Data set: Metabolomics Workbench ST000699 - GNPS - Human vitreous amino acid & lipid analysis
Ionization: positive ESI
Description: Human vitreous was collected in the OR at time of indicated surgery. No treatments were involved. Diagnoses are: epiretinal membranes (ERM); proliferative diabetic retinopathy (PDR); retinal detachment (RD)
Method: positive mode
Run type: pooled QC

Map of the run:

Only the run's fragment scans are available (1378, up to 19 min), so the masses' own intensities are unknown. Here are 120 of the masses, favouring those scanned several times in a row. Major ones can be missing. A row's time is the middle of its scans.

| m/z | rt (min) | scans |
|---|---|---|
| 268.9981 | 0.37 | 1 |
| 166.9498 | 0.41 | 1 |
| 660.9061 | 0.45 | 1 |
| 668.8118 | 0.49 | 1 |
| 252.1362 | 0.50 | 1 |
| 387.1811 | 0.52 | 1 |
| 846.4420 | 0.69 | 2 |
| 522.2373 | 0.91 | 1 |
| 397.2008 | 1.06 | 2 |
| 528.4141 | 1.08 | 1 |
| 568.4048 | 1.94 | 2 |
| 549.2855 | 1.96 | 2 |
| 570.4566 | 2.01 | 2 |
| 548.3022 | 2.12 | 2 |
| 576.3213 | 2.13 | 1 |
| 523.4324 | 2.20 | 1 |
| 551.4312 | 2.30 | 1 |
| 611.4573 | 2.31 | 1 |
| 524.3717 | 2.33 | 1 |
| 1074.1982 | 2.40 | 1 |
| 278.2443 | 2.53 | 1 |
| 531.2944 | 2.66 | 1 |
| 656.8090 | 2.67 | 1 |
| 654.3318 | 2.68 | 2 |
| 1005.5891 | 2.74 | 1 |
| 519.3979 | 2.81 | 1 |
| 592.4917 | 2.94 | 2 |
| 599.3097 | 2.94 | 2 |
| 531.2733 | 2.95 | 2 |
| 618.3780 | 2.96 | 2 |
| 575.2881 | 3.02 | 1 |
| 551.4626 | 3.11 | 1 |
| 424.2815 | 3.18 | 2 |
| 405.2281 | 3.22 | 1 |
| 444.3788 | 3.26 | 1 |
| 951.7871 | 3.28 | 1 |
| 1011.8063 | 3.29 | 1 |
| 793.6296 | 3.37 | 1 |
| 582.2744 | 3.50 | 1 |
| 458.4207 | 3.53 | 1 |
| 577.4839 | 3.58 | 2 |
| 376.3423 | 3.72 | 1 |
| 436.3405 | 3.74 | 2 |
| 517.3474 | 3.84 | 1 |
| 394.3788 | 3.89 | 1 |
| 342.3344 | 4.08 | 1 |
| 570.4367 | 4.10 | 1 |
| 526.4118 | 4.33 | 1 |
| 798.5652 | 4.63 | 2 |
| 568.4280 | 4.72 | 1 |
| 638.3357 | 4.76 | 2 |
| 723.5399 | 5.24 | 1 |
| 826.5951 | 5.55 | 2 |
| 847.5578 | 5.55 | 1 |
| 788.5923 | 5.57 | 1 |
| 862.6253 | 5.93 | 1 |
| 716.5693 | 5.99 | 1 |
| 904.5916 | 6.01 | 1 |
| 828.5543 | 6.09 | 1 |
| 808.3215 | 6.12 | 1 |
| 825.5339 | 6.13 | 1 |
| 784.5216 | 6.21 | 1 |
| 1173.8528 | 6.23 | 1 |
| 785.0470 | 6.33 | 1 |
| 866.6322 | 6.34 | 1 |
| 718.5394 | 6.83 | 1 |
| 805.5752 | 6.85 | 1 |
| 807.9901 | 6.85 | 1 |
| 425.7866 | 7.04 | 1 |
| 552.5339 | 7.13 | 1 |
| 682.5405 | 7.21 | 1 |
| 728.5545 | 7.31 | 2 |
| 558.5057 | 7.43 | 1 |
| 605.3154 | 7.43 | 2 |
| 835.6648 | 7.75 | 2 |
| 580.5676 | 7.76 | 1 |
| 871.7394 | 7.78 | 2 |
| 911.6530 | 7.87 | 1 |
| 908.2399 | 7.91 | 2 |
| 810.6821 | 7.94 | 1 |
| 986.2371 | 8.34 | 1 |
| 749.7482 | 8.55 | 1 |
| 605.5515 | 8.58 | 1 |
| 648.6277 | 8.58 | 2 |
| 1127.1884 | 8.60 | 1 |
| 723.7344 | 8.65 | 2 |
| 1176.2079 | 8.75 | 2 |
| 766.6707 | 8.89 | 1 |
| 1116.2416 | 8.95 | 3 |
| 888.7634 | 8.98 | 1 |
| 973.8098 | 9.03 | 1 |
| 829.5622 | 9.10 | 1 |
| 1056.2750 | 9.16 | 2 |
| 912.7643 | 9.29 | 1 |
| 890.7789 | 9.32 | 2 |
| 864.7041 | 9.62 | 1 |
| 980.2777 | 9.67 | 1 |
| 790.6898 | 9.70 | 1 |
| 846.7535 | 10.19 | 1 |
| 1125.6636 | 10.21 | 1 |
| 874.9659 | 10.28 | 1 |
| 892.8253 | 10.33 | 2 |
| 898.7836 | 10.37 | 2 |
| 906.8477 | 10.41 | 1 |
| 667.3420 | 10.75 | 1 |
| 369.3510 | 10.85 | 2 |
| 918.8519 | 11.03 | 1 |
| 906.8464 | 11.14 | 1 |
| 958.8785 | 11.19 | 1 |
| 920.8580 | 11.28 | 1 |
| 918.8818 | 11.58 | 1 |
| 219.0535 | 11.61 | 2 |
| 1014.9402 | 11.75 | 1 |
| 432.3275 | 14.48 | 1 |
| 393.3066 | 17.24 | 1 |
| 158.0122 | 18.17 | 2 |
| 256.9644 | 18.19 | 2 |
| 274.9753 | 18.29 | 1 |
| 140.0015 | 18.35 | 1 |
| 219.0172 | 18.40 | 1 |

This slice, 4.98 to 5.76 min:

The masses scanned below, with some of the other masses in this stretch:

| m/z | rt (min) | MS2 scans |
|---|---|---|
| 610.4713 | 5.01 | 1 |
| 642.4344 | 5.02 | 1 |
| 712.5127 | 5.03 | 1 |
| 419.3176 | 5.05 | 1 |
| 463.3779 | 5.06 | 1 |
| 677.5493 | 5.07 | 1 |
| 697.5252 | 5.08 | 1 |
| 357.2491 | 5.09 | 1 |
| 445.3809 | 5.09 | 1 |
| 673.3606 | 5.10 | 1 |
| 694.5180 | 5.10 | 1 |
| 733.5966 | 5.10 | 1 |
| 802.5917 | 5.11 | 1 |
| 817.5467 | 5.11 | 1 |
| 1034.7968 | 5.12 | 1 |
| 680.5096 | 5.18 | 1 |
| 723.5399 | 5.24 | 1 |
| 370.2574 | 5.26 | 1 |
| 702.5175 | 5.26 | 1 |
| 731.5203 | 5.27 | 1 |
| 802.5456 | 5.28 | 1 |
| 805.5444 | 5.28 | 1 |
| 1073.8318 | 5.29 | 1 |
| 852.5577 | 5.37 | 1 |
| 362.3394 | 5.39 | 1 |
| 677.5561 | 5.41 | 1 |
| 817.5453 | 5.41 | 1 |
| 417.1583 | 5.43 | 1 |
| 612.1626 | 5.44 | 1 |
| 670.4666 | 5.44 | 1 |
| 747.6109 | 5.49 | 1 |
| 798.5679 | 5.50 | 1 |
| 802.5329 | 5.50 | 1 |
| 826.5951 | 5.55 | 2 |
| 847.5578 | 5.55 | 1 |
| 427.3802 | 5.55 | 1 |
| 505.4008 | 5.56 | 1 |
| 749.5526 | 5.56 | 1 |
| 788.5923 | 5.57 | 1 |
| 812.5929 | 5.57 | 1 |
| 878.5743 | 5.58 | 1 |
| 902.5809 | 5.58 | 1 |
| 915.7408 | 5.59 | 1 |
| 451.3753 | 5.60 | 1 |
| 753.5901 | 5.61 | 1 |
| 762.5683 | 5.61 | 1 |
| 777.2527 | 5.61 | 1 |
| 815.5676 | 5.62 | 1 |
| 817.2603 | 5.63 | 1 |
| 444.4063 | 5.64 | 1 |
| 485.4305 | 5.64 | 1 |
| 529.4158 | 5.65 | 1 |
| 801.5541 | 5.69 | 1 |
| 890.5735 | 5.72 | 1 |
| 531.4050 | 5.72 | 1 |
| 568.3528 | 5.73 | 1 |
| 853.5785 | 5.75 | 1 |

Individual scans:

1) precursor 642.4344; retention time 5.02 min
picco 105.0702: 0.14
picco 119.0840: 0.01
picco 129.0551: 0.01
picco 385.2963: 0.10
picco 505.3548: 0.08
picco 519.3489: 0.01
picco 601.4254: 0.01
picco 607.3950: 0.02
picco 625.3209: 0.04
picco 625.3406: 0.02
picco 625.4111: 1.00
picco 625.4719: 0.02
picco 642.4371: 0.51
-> Tentative composition C38H60NO7+. (p = 0.51).
Annotated peaks:
105.0702: C8H9+
385.2963: C22H41O5+
505.3548: C30H49O6+ loss of C8H11NO
625.4111: C38H57O7+ loss of NH3
642.4371: C38H60NO7+ (precursor)
Chance of each structure for C38H56O7 [M+NH4]+:
CCCCCCCCCCCCCCCC(=O)OCC(O)C1OC(c2ccc(C)cc2)OC2COC(c3ccc(C)cc3)OC21 (in silico) 10%
other 90%

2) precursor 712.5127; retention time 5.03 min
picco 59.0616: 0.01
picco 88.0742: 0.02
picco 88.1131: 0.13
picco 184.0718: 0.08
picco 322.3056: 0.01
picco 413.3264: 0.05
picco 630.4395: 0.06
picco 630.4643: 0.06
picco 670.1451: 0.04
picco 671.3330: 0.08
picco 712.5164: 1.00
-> By mass alone: 88.1131 C5H14N+, 59.0616 C2H7N2+.

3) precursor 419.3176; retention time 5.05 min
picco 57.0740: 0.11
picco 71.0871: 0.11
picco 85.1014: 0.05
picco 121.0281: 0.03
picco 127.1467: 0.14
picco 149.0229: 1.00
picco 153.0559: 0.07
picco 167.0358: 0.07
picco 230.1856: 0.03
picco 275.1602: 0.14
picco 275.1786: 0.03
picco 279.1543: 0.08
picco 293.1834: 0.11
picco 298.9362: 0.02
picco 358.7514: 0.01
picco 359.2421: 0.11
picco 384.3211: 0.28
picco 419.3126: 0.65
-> By mass alone: 153.0559 C8H9O3+, 85.1014 C6H13+. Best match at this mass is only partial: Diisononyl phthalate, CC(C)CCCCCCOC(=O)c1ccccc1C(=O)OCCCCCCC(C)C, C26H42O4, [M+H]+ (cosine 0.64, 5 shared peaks).

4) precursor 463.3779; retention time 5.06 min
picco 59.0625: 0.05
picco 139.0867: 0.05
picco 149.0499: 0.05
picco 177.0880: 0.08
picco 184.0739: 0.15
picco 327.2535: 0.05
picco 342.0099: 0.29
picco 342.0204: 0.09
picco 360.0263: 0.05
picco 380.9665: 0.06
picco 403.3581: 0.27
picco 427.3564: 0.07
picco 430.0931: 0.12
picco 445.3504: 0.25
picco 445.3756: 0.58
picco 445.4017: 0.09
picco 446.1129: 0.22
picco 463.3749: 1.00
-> Precursor loses 2 H2O to 427.3564, C2H4O2 to 403.3581.

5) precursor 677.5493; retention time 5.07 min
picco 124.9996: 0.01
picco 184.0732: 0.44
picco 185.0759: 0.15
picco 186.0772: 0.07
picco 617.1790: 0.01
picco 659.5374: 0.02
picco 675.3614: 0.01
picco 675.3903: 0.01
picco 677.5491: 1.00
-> Probably SM 32:1;O2, C37H75N2O6P, as [M+H]+. The selected precursor is its M+2 isotope peak. (p = 0.74)

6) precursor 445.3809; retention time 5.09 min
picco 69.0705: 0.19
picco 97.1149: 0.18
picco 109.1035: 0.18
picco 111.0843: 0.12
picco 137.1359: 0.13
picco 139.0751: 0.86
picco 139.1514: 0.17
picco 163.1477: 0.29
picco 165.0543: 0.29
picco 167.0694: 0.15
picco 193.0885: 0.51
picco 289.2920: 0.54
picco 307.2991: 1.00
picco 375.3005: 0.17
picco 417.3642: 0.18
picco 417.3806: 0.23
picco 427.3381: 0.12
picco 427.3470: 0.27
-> By mass alone: 163.1477 C12H19+, 69.0705 C5H9+.

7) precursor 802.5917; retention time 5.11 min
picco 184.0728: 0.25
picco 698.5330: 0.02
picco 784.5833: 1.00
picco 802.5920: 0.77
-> A weak lead: PC 36:2;O, C44H84NO9P, [M+H]+. A better scan would help confirm this. (p = 0.71).
Annotated peaks:
184.0728: C5H15NO4P+
784.5833: C44H83NO8P+ loss of H2O
802.5920: C44H85NO9P+ (precursor)

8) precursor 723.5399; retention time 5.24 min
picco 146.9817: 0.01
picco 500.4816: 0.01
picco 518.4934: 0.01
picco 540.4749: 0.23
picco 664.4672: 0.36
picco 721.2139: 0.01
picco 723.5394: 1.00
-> A weak lead: SM 34:2;O2, C39H77N2O6P, [M+Na]+. (p = 0.55).
Annotated peaks:
664.4672: C36H68NNaO6P+ loss of C3H9N
723.5394: C39H77N2NaO6P+ (precursor)

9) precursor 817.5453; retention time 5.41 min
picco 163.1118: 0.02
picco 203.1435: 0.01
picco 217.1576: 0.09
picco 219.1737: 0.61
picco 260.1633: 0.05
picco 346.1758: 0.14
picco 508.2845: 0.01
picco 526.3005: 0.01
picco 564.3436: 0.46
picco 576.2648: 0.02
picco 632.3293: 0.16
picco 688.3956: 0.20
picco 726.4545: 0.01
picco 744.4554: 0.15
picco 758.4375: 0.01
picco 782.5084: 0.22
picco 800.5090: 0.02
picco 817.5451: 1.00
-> Likely formula C48H69N3O7 ([M+NH4]+, ion C48H73N4O7+). (p = 0.74).
Annotated peaks:
346.1758: C18H24N3O4+
564.3436: C33H46N3O5+
688.3956: C40H54N3O7+ loss of C8H19N
744.4554: C44H62N3O7+ loss of C4H11N
782.5084: C48H68N3O6+ loss of H2O + NH3
817.5451: C48H73N4O7+ (precursor)
Chance of each structure for C48H69N3O7 [M+NH4]+:
CC(C)(C)c1cc(Cn2c(=O)n(Cc3cc(C(C)(C)C)c(O)c(C(C)(C)C)c3)c(=O)n(C(O)c3cc(C(C)(C)C)c(O)c(C(C)(C)C)c3)c2=O)cc(C(C)(C)C)c1O (in silico) 12%
CC(C)(C)c1cc(Cn2c(=O)n(Cc3cc(C(C)(C)C)c(O)c(C(C)(C)C)c3)c(=O)n(Cc3cc(C(C)(C)C)c(O)c(C(C)(C)CO)c3)c2=O)cc(C(C)(C)C)c1O (in silico) 4%
other 84%

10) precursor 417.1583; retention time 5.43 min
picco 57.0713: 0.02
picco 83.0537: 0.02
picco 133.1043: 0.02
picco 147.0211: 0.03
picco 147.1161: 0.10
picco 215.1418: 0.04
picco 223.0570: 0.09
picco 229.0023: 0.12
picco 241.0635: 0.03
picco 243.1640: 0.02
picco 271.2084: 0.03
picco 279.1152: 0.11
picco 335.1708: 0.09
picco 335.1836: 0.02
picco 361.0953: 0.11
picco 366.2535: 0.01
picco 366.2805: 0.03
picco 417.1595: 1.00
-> Tentatively CC(C)(C)c1ccc(OP2OCC3(COP(O)OC3)CO2)c(C(C)(C)C)c1 or a related isomer (C19H30O6P2, [M+H]+). (p = 0.53).
Annotated peaks:
147.0211: C5H8O3P+
147.1161: C11H15+
229.0023: C5H11O6P2+ loss of C14H20
279.1152: C15H20O3P+ loss of C4H11O3P
361.0953: C15H23O6P2+ loss of C4H8
417.1595: C19H31O6P2+ (precursor)
Chance of each structure for C19H30O6P2 [M+H]+:
CC(C)(C)c1ccc(OP2OCC3(COP(O)OC3)CO2)c(C(C)(C)C)c1 45%
other 55%

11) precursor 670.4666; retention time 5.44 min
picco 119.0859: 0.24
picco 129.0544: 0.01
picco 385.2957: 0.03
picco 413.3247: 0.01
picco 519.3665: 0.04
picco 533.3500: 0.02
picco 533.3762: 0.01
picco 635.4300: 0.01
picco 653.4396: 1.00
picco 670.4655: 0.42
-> Likely formula C40H60O7 ([M+NH4]+, ion C40H64NO7+). (p = 0.79).
Annotated peaks:
119.0859: C9H11+
519.3665: C31H51O6+ loss of C9H13NO
653.4396: C40H61O7+ loss of NH3
670.4655: C40H64NO7+ (precursor)

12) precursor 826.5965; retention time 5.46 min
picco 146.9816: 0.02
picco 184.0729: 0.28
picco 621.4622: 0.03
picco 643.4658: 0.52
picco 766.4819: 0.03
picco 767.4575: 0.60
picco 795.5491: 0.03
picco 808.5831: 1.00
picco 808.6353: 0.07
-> A weak lead: PC 38:4;O, C46H84NO9P, [M+H]+. Another ion of the same compound would help confirm this. (p = 0.52).
Annotated peaks:
184.0729: C5H15NO4P+
808.5831: C46H83NO8P+ loss of H2O

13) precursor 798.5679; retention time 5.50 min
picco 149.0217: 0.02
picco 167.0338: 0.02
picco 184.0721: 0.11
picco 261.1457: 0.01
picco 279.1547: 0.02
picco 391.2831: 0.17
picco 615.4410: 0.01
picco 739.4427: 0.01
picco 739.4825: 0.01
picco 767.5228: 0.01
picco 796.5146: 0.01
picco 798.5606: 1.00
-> Tentative composition C44H81NO9P+. (p = 0.74).
Annotated peaks:
167.0338: C8H7O4+
391.2831: C24H39O4+
615.4410: C34H64O7P+ loss of C10H17NO2
798.5606: C44H81NO9P+ (precursor)

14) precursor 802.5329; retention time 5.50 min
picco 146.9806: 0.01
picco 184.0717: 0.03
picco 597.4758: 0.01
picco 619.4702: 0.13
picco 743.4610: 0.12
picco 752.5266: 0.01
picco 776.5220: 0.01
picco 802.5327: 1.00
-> Probably PC 36:5, C44H78NO8P, as [M+Na]+. (p = 0.85).
Annotated peaks:
743.4610: C41H69NaO8P+ loss of C3H9N
802.5327: C44H78NNaO8P+ (precursor)

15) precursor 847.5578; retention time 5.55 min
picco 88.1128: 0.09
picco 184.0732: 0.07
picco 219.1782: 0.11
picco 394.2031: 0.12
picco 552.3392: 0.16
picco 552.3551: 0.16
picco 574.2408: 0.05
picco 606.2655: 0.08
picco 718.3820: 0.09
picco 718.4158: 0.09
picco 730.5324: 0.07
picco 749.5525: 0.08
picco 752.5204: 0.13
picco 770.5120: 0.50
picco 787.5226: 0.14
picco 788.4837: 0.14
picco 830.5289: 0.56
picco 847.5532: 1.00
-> Precursor loses C3H9N to 788.4837. By mass alone: 88.1128 C5H14N+.

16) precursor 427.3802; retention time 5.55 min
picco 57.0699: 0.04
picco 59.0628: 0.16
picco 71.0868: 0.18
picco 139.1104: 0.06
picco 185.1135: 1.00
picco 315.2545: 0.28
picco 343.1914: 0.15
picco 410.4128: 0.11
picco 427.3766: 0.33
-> Tentative composition C26H51O4+. A better scan would help confirm this.

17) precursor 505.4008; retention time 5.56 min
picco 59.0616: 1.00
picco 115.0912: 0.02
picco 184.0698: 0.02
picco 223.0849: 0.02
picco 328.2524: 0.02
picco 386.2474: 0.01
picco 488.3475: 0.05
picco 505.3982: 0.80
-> Tentative composition C30H53N2O4+. Another ion of the same compound would help confirm this.

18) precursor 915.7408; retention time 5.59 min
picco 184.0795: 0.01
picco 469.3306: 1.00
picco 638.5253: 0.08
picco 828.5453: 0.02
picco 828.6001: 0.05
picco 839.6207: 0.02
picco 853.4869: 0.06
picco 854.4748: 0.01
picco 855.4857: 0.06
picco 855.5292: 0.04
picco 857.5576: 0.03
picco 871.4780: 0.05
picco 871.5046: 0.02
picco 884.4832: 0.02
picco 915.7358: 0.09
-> Tentative composition C58H100NaO6+. A better scan would help confirm this. (p = 0.71).
Chance of each structure for C29H50O3 [2M+Na]+:
Tocopherylquinone, CC1=C(C)C(=O)C(CCC(C)(O)CCCC(C)CCCC(C)CCCC(C)C)=C(C)C1=O 26%
other 74%

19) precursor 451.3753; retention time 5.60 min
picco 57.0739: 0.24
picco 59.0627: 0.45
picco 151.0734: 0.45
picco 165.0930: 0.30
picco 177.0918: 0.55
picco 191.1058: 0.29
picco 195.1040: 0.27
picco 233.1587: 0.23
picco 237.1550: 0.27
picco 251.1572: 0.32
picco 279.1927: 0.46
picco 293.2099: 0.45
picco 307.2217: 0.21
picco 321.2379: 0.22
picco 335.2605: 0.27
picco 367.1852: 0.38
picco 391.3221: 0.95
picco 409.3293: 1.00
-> Precursor loses C3H6 to 409.3293.

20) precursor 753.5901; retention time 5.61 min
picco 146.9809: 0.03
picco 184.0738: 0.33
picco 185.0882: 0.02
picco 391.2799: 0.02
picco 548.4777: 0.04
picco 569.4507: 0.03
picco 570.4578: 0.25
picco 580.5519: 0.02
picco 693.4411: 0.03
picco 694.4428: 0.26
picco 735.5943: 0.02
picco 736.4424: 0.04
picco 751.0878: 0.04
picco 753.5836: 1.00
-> Likely formula C43H81N2O6P ([M+H]+, ion C43H82N2O6P+).

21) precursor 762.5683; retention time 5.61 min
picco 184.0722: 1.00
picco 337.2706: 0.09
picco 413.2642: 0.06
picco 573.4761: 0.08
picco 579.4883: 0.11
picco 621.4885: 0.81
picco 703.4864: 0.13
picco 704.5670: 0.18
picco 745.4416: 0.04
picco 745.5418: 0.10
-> Tentative composition C41H81NO9P+. (p = 0.65).
Annotated peaks:
413.2642: C19H42O7P+
579.4883: C36H68O3P+ loss of C5H13NO6
621.4885: C34H70O7P+ loss of C7H11NO2
745.5418: C41H78O9P+ loss of NH3

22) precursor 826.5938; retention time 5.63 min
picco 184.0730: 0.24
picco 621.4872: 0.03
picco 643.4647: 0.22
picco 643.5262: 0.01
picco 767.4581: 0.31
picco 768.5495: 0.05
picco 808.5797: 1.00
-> Tentative composition C46H85NO9P+. Another ion of the same compound would help confirm this.

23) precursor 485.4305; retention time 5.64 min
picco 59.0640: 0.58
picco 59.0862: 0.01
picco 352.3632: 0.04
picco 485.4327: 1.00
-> The ion is C28H57N2O4+. Another ion of the same compound would help confirm this.

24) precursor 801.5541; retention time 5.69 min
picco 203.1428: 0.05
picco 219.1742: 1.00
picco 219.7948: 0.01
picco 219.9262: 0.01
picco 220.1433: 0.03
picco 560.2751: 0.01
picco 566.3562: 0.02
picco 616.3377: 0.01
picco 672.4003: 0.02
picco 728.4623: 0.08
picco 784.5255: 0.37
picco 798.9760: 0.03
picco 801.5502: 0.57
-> Tentatively Irganox 3114, CC(C)(C)c1cc(Cn2c(=O)n(Cc3cc(C(C)(C)C)c(O)c(C(C)(C)C)c3)c(=O)n(Cc3cc(C(C)(C)C)c(O)c(C(C)(C)C)c3)c2=O)cc(C(C)(C)C)c1O (C48H69N3O6, [M+NH4]+). (p = 0.66).
Annotated peaks:
203.1428: C14H19O+
219.1742: C15H23O+
728.4623: C44H62N3O6+ loss of C4H11N
784.5255: C48H70N3O6+ loss of NH3
801.5502: C48H73N4O6+ (precursor)
Chance of each structure for C48H69N3O6 [M+NH4]+:
Irganox 3114, CC(C)(C)c1cc(Cn2c(=O)n(Cc3cc(C(C)(C)C)c(O)c(C(C)(C)C)c3)c(=O)n(Cc3cc(C(C)(C)C)c(O)c(C(C)(C)C)c3)c2=O)cc(C(C)(C)C)c1O 66%
other 34%

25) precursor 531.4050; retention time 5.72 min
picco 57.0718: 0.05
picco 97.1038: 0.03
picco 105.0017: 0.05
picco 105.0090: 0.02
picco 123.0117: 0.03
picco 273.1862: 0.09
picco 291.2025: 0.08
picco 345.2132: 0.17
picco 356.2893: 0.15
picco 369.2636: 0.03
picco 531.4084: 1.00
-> The ion is C30H59O5S+. A better scan would help confirm this.

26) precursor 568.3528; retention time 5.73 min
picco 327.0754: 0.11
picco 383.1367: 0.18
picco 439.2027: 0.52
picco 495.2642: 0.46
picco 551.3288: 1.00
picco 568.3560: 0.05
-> Likely formula C34H47O4P ([M+NH4]+, ion C34H51NO4P+). (p = 0.90).
Annotated peaks:
439.2027: C26H32O4P+ loss of C8H19N
495.2642: C30H40O4P+ loss of C4H11N
551.3288: C34H48O4P+ loss of NH3
568.3560: C34H51NO4P+ (precursor)
Chance of each structure for C34H47O4P [M+NH4]+:
bis(2,4-ditert-butylphenyl) phenyl phosphate, CC(C)(C)c1ccc(OP(=O)(Oc2ccccc2)Oc2ccc(C(C)(C)C)cc2C(C)(C)C)c(C(C)(C)C)c1 22%
CC(C)(C)c1ccc(OP(=O)(Oc2ccc(C(C)(C)C)cc2)Oc2ccc(C(C)(C)C)cc2C(C)(C)C)cc1 (in silico) 12%
other 66%

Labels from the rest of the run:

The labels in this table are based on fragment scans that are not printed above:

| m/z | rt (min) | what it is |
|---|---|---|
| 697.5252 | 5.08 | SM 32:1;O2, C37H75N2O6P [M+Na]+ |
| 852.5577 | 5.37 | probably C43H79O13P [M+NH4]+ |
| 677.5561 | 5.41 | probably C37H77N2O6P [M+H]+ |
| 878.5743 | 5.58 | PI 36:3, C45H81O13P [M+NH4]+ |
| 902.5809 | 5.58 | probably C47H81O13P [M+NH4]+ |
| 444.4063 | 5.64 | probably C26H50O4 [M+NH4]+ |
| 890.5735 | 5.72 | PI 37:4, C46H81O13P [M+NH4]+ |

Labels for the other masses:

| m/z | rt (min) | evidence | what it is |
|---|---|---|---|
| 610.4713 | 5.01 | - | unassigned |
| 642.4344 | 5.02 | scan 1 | tentatively C38H60NO7+ |
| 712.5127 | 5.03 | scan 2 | unassigned |
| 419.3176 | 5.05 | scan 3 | unassigned |
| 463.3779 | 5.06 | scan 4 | unassigned |
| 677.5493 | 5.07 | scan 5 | perhaps an isotope peak of C37H76N2O6P+ |
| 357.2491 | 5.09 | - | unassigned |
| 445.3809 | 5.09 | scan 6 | unassigned |
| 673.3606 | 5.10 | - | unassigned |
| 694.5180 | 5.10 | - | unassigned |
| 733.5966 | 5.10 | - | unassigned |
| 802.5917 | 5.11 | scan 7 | tentatively PC 36:2;O, C44H84NO9P [M+H]+ |
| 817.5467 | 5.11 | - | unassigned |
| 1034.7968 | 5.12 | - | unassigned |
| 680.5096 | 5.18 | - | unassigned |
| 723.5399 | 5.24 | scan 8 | tentatively SM 34:2;O2, C39H77N2O6P [M+Na]+ |
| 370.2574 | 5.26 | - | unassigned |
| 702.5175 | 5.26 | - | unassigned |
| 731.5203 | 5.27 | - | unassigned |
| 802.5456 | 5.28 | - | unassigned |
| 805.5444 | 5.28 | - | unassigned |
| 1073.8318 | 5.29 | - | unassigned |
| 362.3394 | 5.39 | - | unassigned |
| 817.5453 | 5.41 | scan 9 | probably C48H69N3O7 [M+NH4]+ |
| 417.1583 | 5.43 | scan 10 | tentatively CC(C)(C)c1ccc(OP2OCC3(COP(O)OC3)CO2)c(C(C)(C)C)c1 or an isomer, C19H30O6P2 [M+H]+, usually a lab contaminant |
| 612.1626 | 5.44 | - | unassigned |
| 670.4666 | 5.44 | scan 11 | probably C40H60O7 [M+NH4]+ |
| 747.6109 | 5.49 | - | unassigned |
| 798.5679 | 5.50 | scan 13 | tentatively C44H81NO9P+ |
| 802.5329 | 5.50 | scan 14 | likely PC 36:5, C44H78NO8P [M+Na]+ |
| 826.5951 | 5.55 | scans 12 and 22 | tentatively PC 38:4;O, C46H84NO9P [M+H]+ |
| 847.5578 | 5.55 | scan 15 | unassigned |
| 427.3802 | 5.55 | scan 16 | tentatively C26H51O4+ |
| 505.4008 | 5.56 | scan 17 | tentatively C30H53N2O4+ |
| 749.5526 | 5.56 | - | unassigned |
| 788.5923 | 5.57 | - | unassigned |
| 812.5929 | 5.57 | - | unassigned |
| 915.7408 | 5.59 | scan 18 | tentatively C58H100NaO6+ |
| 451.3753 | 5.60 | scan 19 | unassigned |
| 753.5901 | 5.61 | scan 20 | probably C43H81N2O6P [M+H]+ |
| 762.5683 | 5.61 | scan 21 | tentatively C41H81NO9P+ |
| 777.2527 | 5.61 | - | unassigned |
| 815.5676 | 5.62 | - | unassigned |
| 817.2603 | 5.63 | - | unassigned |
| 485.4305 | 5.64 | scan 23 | probably C28H57N2O4+ |
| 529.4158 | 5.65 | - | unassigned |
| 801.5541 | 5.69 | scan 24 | tentatively Irganox 3114, C48H69N3O6 [M+NH4]+, usually a lab contaminant |
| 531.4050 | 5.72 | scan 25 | probably C30H59O5S+ |
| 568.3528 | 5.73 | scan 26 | probably C34H47O4P [M+NH4]+ |
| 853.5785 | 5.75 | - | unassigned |